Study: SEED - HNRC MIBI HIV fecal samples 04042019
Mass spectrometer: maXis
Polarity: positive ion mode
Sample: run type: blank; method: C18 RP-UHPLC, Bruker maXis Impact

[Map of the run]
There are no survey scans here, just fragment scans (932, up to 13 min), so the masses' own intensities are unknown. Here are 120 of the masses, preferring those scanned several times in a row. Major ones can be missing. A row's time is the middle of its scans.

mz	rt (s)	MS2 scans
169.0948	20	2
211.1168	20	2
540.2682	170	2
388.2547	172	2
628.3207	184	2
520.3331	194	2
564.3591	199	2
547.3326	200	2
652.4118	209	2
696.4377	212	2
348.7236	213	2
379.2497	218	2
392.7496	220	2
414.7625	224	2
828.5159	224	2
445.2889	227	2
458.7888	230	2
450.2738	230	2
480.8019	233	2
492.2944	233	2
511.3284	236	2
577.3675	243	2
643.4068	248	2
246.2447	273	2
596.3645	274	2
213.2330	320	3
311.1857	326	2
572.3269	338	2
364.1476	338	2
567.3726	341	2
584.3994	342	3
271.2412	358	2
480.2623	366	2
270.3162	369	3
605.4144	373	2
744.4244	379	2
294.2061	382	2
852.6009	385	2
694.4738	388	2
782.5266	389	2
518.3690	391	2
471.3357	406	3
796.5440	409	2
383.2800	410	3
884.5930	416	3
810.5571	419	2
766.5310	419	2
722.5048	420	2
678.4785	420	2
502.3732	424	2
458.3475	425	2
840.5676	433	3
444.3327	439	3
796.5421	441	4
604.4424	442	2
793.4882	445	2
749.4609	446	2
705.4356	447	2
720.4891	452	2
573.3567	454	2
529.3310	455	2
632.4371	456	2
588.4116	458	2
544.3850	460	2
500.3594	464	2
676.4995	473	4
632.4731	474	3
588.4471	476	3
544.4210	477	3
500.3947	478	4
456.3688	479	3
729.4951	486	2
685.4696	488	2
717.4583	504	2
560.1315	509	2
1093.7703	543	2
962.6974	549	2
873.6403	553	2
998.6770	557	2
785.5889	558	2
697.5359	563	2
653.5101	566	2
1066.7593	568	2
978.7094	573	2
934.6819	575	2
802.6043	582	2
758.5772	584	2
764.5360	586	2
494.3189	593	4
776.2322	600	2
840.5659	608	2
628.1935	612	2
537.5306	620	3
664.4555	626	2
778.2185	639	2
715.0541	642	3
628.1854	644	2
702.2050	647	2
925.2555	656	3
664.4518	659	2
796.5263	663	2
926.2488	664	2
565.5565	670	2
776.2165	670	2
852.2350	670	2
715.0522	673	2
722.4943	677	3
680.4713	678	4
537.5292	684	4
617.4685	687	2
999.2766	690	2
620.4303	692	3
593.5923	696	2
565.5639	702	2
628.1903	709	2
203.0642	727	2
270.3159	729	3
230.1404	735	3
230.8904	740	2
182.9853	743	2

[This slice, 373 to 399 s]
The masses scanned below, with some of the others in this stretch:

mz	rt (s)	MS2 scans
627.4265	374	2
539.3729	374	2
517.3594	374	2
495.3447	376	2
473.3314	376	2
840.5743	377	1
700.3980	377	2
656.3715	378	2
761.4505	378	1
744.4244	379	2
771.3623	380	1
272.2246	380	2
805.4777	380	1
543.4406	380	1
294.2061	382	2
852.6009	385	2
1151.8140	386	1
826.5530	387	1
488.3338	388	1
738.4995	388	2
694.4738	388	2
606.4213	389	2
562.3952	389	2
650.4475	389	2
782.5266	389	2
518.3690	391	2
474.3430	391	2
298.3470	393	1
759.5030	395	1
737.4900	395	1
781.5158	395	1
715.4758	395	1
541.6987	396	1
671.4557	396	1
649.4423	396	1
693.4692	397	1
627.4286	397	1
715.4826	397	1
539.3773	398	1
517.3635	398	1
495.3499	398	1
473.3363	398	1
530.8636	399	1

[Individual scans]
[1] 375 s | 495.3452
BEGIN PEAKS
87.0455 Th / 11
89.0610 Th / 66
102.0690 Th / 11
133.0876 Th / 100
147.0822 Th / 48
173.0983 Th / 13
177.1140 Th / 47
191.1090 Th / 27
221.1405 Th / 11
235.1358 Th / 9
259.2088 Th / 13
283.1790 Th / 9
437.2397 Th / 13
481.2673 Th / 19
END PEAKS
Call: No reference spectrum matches. Formula: undetermined. Small ions: 89.0610 C4H9O2+, 87.0455 C4H7O2+.

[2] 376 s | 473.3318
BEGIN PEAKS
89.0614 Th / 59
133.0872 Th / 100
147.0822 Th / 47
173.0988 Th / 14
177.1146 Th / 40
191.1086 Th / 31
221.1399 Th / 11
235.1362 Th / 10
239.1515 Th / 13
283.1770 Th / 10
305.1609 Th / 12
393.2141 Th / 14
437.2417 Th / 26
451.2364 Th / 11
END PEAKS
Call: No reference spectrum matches. Formula: undetermined.

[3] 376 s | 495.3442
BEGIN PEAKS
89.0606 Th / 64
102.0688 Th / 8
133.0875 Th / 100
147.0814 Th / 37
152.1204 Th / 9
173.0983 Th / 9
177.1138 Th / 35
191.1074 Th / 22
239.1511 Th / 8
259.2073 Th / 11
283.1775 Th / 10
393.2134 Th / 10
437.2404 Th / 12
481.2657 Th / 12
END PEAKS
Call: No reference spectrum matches. Formula candidates: C27H47N2O6+ 0.12. Small ions: 89.0606 C4H9O2+.

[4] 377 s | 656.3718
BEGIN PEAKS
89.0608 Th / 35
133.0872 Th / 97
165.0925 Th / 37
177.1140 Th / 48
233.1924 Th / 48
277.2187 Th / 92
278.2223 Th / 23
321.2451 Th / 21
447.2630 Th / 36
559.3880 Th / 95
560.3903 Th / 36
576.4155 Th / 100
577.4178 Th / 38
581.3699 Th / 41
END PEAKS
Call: Best ion formula, uncertain: C30H58NO12S+. (p = 0.88).
Peak assignments: 581.3699 = C29H57O9S+ (loss of CHNO3); 576.4155 = C30H58NO9+ (loss of SO3); 559.3880 = C30H55O9+ (loss of H3NO3S); 447.2630 = C22H39O9+; 165.0925 = C10H13O2+; 89.0608 = C4H9O2+

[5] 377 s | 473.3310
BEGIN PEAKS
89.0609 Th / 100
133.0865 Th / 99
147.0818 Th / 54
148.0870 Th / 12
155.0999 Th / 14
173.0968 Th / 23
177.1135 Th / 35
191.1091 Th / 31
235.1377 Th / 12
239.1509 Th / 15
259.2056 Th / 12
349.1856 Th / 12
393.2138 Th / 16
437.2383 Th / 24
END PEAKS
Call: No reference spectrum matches. Formula: undetermined. Small ions: 89.0609 C4H9O2+.

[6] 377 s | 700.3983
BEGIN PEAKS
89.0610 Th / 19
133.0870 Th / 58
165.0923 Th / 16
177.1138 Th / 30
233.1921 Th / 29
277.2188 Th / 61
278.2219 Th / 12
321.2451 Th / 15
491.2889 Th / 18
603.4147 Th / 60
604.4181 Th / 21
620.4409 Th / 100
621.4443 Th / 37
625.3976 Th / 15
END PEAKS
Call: The ion is C32H62NO13S+. (p = 0.93).
Peak assignments: 625.3976 = C31H61O10S+ (loss of CHNO3); 620.4409 = C32H62NO10+ (loss of SO3); 603.4147 = C32H59O10+ (loss of H3NO3S); 491.2889 = C24H43O10+; 165.0923 = C10H13O2+; 89.0610 = C4H9O2+

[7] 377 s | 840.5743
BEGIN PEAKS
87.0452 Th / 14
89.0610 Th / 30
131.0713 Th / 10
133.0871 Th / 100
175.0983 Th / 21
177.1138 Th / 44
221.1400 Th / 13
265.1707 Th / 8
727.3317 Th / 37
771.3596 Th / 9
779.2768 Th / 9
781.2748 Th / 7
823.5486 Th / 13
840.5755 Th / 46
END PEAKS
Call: Best ion formula, uncertain: C42H82NO15+. This spectrum alone may not be enough to confirm it. (p = 0.52).
Ranked candidates for C42H78O15 [M+NH4]+: Triton X-100.14, CC(C)(C)CC(C)(C)c1ccc(OCCOCCOCCOCCOCCOCCOCCOCCOCCOCCOCCOCCOCCOCCO)cc1, p=16%; CCCCCCCCc1ccc(OCCOCCOCCOCCOCCOCCOCCOCCOCCOCCOCCOCCOCCOCCO)cc1, p=9%; other, p=75%
Peak assignments: 840.5755 = C42H82NO15+ precursor; 823.5486 = C42H79O15+ (loss of NH3); 175.0983 = C8H15O4+; 89.0610 = C4H9O2+; 87.0452 = C4H7O2+

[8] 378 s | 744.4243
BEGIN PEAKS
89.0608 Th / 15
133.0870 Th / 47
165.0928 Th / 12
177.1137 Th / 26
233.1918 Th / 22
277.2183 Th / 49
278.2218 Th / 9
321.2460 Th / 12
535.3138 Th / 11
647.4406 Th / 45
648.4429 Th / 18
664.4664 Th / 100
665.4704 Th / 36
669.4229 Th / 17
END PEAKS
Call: Best ion formula, uncertain: C34H66NO14S+. (p = 0.51).
Peak assignments: 669.4229 = C33H65O11S+ (loss of CHNO3); 664.4664 = C34H66NO11+ (loss of SO3); 647.4406 = C34H63O11+ (loss of H3NO3S); 535.3138 = C26H47O11+; 233.1918 = C16H25O+; 165.0928 = C10H13O2+; 89.0608 = C4H9O2+

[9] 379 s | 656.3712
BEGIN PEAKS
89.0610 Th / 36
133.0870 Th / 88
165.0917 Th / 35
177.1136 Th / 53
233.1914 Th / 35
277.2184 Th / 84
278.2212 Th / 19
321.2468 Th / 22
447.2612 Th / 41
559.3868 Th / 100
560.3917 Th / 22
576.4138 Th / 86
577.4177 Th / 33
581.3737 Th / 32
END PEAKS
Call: Best ion formula, uncertain: C30H58NO12S+. (p = 0.88).
Peak assignments: 581.3737 = C29H57O9S+ (loss of CHNO3); 576.4138 = C30H58NO9+ (loss of SO3); 559.3868 = C30H55O9+ (loss of H3NO3S); 447.2612 = C22H39O9+; 321.2468 = C17H37O3S+; 233.1914 = C16H25O+; 165.0917 = C10H13O2+; 89.0610 = C4H9O2+

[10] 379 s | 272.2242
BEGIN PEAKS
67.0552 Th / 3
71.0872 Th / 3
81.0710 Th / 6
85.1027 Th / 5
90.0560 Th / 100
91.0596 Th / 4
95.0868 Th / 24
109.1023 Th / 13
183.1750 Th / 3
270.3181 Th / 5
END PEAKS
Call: The ion is C15H30NO3+. (p = 1.00). Class: Carboxylic acids and derivatives.
Peak assignments: 109.1023 = C8H13+; 95.0868 = C7H11+; 90.0560 = C3H8NO2+; 85.1027 = C6H13+; 81.0710 = C6H9+

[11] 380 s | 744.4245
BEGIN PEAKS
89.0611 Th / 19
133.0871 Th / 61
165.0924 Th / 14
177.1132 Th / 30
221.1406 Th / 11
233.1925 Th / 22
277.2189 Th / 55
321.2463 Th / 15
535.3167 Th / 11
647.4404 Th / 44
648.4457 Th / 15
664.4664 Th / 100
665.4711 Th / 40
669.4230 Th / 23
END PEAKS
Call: Best ion formula, uncertain: C34H66NO14S+. (p = 0.51).
Peak assignments: 669.4230 = C33H65O11S+ (loss of CHNO3); 664.4664 = C34H66NO11+ (loss of SO3); 647.4404 = C34H63O11+ (loss of H3NO3S); 535.3167 = C26H47O11+; 321.2463 = C17H37O3S+; 165.0924 = C10H13O2+; 89.0611 = C4H9O2+

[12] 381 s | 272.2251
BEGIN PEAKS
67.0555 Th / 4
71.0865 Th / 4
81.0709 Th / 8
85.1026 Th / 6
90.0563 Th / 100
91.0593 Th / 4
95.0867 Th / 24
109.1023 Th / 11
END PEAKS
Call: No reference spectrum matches. Formula: undetermined. Small ions: 109.1023 C8H13+, 95.0867 C7H11+, 90.0563 C3H8NO2+, 85.1026 C6H13+, 81.0709 C6H9+.

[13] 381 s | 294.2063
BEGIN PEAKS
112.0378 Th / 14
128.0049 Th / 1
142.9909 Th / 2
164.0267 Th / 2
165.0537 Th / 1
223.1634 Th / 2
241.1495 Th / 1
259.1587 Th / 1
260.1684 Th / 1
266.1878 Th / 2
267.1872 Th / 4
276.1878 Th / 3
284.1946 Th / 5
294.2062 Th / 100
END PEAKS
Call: Best ion formula, uncertain: C15H29NNaO3+. A better scan would help confirm this.

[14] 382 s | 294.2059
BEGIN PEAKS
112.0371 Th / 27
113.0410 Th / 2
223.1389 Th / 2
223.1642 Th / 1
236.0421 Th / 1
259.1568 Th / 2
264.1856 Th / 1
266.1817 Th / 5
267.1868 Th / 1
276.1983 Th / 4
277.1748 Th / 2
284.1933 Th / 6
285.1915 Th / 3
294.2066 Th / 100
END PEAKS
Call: Likely N-Dodecanoyl-N-methylglycine, CCCCCCCCCCCC(=O)N(C)CC(=O)O or a close isomer (C15H29NO3, [M+Na]+). (p = 0.84). Class: Carboxylic acids and derivatives.
Peak assignments: 294.2066 = C15H29NNaO3+ precursor; 112.0371 = C3H7NNaO2+

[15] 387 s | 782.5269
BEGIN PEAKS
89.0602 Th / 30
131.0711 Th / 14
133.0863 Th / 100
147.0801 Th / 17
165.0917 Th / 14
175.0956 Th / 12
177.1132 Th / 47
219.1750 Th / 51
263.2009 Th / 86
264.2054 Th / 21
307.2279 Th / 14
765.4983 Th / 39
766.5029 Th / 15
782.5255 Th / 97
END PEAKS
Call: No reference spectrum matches. Formula: undetermined. Neutral losses: NH3 to 765.4983. Small ions: 89.0602 C4H9O2+.

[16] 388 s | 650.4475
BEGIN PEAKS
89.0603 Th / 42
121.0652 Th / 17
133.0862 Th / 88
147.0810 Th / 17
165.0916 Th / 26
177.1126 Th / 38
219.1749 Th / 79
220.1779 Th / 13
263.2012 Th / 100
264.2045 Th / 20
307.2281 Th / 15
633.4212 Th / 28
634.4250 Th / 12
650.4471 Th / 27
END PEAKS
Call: [M+NH4]+ of C33H60O11; a weak lead is CCCCCCCCOc1ccc(COCCOCCOCCOCCOCCOCCOCCOCCOCCO)cc1 or something close to it. (p = 0.51).
Peak assignments: 650.4471 = C33H64NO11+ precursor; 633.4212 = C33H61O11+ (loss of NH3); 307.2281 = C19H31O3+; 263.2012 = C17H27O2+; 219.1749 = C15H23O+; 165.0916 = C10H13O2+; 121.0652 = C8H9O+; 89.0603 = C4H9O2+

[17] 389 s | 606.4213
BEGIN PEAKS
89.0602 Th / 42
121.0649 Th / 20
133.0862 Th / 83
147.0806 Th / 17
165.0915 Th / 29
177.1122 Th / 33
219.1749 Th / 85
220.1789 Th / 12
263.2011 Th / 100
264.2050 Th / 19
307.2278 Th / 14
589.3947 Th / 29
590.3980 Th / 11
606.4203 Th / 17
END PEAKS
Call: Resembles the [M+NH4]+ spectrum of Nonoxynol-9 (CCCCCCCCCc1ccc(OCCOCCOCCOCCOCCOCCOCCOCCOCCO)cc1, m/z 634.4525); the precursor differs by -C2H4. Ion C31H60NO10+, neutral C31H56O10. The link is tentative.
Peak assignments: 606.4203 = C31H60NO10+ precursor; 589.3947 = C31H57O10+ (loss of NH3); 307.2278 = C19H31O3+; 263.2011 = C17H27O2+; 219.1749 = C15H23O+; 165.0915 = C10H13O2+; 121.0649 = C8H9O+; 89.0602 = C4H9O2+

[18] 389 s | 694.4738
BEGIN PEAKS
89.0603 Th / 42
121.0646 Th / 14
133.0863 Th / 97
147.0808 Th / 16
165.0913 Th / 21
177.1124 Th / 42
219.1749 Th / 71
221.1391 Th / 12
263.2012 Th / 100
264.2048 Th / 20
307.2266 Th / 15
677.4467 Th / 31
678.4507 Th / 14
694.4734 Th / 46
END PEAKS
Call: Likely formula C35H64O12 ([M+NH4]+, ion C35H68NO12+). (p = 0.97).
Peak assignments: 694.4734 = C35H68NO12+ precursor; 677.4467 = C35H65O12+ (loss of NH3); 307.2266 = C19H31O3+; 263.2012 = C17H27O2+; 219.1749 = C15H23O+; 165.0913 = C10H13O2+; 121.0646 = C8H9O+; 89.0603 = C4H9O2+

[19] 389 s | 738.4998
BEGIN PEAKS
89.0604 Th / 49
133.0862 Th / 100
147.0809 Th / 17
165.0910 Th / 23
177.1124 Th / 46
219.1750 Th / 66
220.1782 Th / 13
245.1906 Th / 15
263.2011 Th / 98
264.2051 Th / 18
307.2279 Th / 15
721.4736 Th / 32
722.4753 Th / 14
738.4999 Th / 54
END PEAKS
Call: Likely formula C37H68O13 ([M+NH4]+, ion C37H72NO13+). (p = 0.98).
Peak assignments: 738.4999 = C37H72NO13+ precursor; 721.4736 = C37H69O13+ (loss of NH3); 307.2279 = C19H31O3+; 263.2011 = C17H27O2+; 245.1906 = C17H25O+; 219.1750 = C15H23O+; 165.0910 = C10H13O2+; 89.0604 = C4H9O2+

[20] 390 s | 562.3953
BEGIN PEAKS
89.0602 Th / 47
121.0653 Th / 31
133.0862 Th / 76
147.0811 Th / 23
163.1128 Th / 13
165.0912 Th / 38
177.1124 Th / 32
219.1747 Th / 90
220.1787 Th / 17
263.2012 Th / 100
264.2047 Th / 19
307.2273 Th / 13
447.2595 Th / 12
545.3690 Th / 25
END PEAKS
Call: Likely formula C29H52O9 ([M+NH4]+, ion C29H56NO9+). (p = 0.99).
Peak assignments: 545.3690 = C29H53O9+ (loss of NH3); 447.2595 = C22H39O9+; 307.2273 = C19H31O3+; 263.2012 = C17H27O2+; 219.1747 = C15H23O+; 165.0912 = C10H13O2+; 163.1128 = C11H15O+; 121.0653 = C8H9O+; 89.0602 = C4H9O2+

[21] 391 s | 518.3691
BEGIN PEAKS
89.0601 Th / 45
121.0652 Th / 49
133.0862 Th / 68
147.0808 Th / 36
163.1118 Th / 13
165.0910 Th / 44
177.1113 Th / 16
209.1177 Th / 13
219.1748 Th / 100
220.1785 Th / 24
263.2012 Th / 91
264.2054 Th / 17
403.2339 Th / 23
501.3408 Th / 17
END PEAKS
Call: Likely formula C27H48O8 ([M+NH4]+, ion C27H52NO8+). (p = 0.98).
Peak assignments: 501.3408 = C27H49O8+ (loss of NH3); 403.2339 = C20H35O8+; 263.2012 = C17H27O2+; 219.1748 = C15H23O+; 209.1177 = C12H17O3+; 165.0910 = C10H13O2+; 163.1118 = C11H15O+; 121.0652 = C8H9O+

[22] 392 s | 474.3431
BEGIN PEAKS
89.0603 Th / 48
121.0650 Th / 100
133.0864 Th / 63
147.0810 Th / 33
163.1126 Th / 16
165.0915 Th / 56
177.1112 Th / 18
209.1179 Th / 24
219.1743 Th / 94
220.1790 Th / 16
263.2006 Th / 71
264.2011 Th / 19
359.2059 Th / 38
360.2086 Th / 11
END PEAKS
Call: Likely formula C25H44O7 ([M+NH4]+, ion C25H48NO7+). (p = 0.94).
Peak assignments: 359.2059 = C18H31O7+; 219.1743 = C15H23O+; 209.1179 = C12H17O3+; 165.0915 = C10H13O2+; 163.1126 = C11H15O+; 121.0650 = C8H9O+

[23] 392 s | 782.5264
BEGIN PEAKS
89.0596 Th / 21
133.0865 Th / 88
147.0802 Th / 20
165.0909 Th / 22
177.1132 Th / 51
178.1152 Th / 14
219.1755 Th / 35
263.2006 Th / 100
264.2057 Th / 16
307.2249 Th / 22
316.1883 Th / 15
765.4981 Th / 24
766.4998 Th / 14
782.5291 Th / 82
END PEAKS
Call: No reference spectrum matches. Formula: undetermined. Neutral losses: NH3 to 765.4981. Small ions: 89.0596 C4H9O2+.

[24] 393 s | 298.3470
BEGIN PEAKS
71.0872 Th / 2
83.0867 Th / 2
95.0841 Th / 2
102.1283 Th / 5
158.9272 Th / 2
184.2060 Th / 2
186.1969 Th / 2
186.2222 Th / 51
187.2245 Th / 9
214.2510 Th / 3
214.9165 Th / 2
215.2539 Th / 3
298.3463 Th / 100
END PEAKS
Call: Best ion formula, uncertain: C20H44N+. A better scan would help confirm this. (p = 0.70).
Peak assignments: 298.3463 = C20H44N+ precursor; 186.2222 = C12H28N+; 102.1283 = C6H16N+

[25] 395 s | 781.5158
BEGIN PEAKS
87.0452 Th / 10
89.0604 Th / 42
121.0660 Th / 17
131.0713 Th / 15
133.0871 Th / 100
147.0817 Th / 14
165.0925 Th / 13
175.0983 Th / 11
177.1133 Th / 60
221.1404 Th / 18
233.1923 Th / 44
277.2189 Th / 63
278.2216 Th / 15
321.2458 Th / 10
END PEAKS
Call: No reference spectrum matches. Formula: undetermined. Small ions: 121.0660 C8H9O+, 89.0604 C4H9O2+, 87.0452 C4H7O2+.

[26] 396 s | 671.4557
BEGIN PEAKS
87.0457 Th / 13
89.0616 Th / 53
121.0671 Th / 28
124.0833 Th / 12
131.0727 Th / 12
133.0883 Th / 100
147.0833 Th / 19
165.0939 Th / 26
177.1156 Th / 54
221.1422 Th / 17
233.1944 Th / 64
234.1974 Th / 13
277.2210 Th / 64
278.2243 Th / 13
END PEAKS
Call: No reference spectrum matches. Formula: undetermined. Small ions: 87.0457 C4H7O2+.

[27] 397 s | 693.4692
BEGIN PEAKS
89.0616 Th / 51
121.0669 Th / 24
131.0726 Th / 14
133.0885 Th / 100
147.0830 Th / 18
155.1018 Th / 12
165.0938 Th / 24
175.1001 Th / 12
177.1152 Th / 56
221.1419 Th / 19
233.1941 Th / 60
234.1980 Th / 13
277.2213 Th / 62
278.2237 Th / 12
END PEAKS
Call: Best ion formula, uncertain: C36H67O12+. The selected precursor is its M+2 isotope peak.

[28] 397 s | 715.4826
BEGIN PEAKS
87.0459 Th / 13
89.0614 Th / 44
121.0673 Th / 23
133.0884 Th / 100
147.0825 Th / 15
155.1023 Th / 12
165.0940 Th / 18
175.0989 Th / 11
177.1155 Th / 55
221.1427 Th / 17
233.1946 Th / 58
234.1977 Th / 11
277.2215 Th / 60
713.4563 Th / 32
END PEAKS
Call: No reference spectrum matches. Formula: undetermined. Small ions: 89.0614 C4H9O2+.

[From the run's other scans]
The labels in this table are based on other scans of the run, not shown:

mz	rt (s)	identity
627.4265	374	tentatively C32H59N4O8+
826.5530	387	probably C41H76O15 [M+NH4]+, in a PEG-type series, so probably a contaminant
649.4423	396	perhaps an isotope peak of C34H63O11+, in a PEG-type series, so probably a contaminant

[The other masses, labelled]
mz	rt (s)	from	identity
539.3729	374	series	probably an ethoxylated polymer, one of a series with steps of C2H4O
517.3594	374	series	probably an ethoxylated polymer, one of a series with steps of C2H4O
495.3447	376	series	probably an ethoxylated polymer, one of a series with steps of C2H4O
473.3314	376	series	probably an ethoxylated polymer, one of a series with steps of C2H4O
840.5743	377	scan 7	tentatively C42H82NO15+
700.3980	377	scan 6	C32H62NO13S+
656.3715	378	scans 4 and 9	tentatively C30H58NO12S+
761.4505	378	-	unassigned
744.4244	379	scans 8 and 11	tentatively C34H66NO14S+
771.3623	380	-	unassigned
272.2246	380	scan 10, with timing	probably [M+H]+ of the molecule that gives 294.2061 (likely N-Dodecanoyl-N-methylglycine or an isomer), usually a lab contaminant
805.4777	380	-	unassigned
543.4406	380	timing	probably [2M+H]+ of the molecule that gives 294.2061 (likely N-Dodecanoyl-N-methylglycine or an isomer), usually a lab contaminant
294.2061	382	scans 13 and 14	likely N-Dodecanoyl-N-methylglycine or an isomer, C15H29NO3 [M+Na]+, usually a lab contaminant
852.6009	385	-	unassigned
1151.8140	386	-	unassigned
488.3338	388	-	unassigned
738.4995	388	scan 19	probably C37H68O13 [M+NH4]+, in a PEG-type series, so probably a contaminant
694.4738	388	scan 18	probably C35H64O12 [M+NH4]+, in a PEG-type series, so probably a contaminant
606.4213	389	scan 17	probably C31H56O10 [M+NH4]+, in a PEG-type series, so probably a contaminant
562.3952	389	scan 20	probably C29H52O9 [M+NH4]+, in a PEG-type series, so probably a contaminant
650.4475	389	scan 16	tentatively CCCCCCCCOc1ccc(COCCOCCOCCOCCOCCOCCOCCOCCOCCO)cc1 or an isomer, C33H60O11 [M+NH4]+, usually a lab contaminant
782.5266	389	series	probably an ethoxylated polymer, one of a series with steps of C2H4O
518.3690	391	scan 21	probably C27H48O8 [M+NH4]+, in a PEG-type series, so probably a contaminant
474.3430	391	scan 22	probably C25H44O7 [M+NH4]+, in a PEG-type series, so probably a contaminant
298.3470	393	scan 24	tentatively C20H44N+
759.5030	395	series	probably an ethoxylated polymer, one of a series with steps of C2H4O
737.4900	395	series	probably an ethoxylated polymer, one of a series with steps of C2H4O
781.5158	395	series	probably an ethoxylated polymer, one of a series with steps of C2H4O
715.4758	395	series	probably an ethoxylated polymer, one of a series with steps of C2H4O
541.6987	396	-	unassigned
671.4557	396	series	probably an ethoxylated polymer, one of a series with steps of C2H4O
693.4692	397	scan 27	perhaps an isotope peak of C36H67O12+, in a PEG-type series, so probably a contaminant
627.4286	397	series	probably an ethoxylated polymer, one of a series with steps of C2H4O
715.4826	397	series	probably an ethoxylated polymer, one of a series with steps of C2H4O
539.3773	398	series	probably an ethoxylated polymer, one of a series with steps of C2H4O
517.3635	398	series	probably an ethoxylated polymer, one of a series with steps of C2H4O
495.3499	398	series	probably an ethoxylated polymer, one of a series with steps of C2H4O
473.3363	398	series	probably an ethoxylated polymer, one of a series with steps of C2H4O
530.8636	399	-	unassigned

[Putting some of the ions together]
- At 382 s, 3 masses probably come from one molecule, likely N-Dodecanoyl-N-methylglycine or an isomer (C15H29NO3), usually a lab contaminant: 294.2061 [M+Na]+, 272.2246 [M+H]+ and 543.4406 [2M+H]+.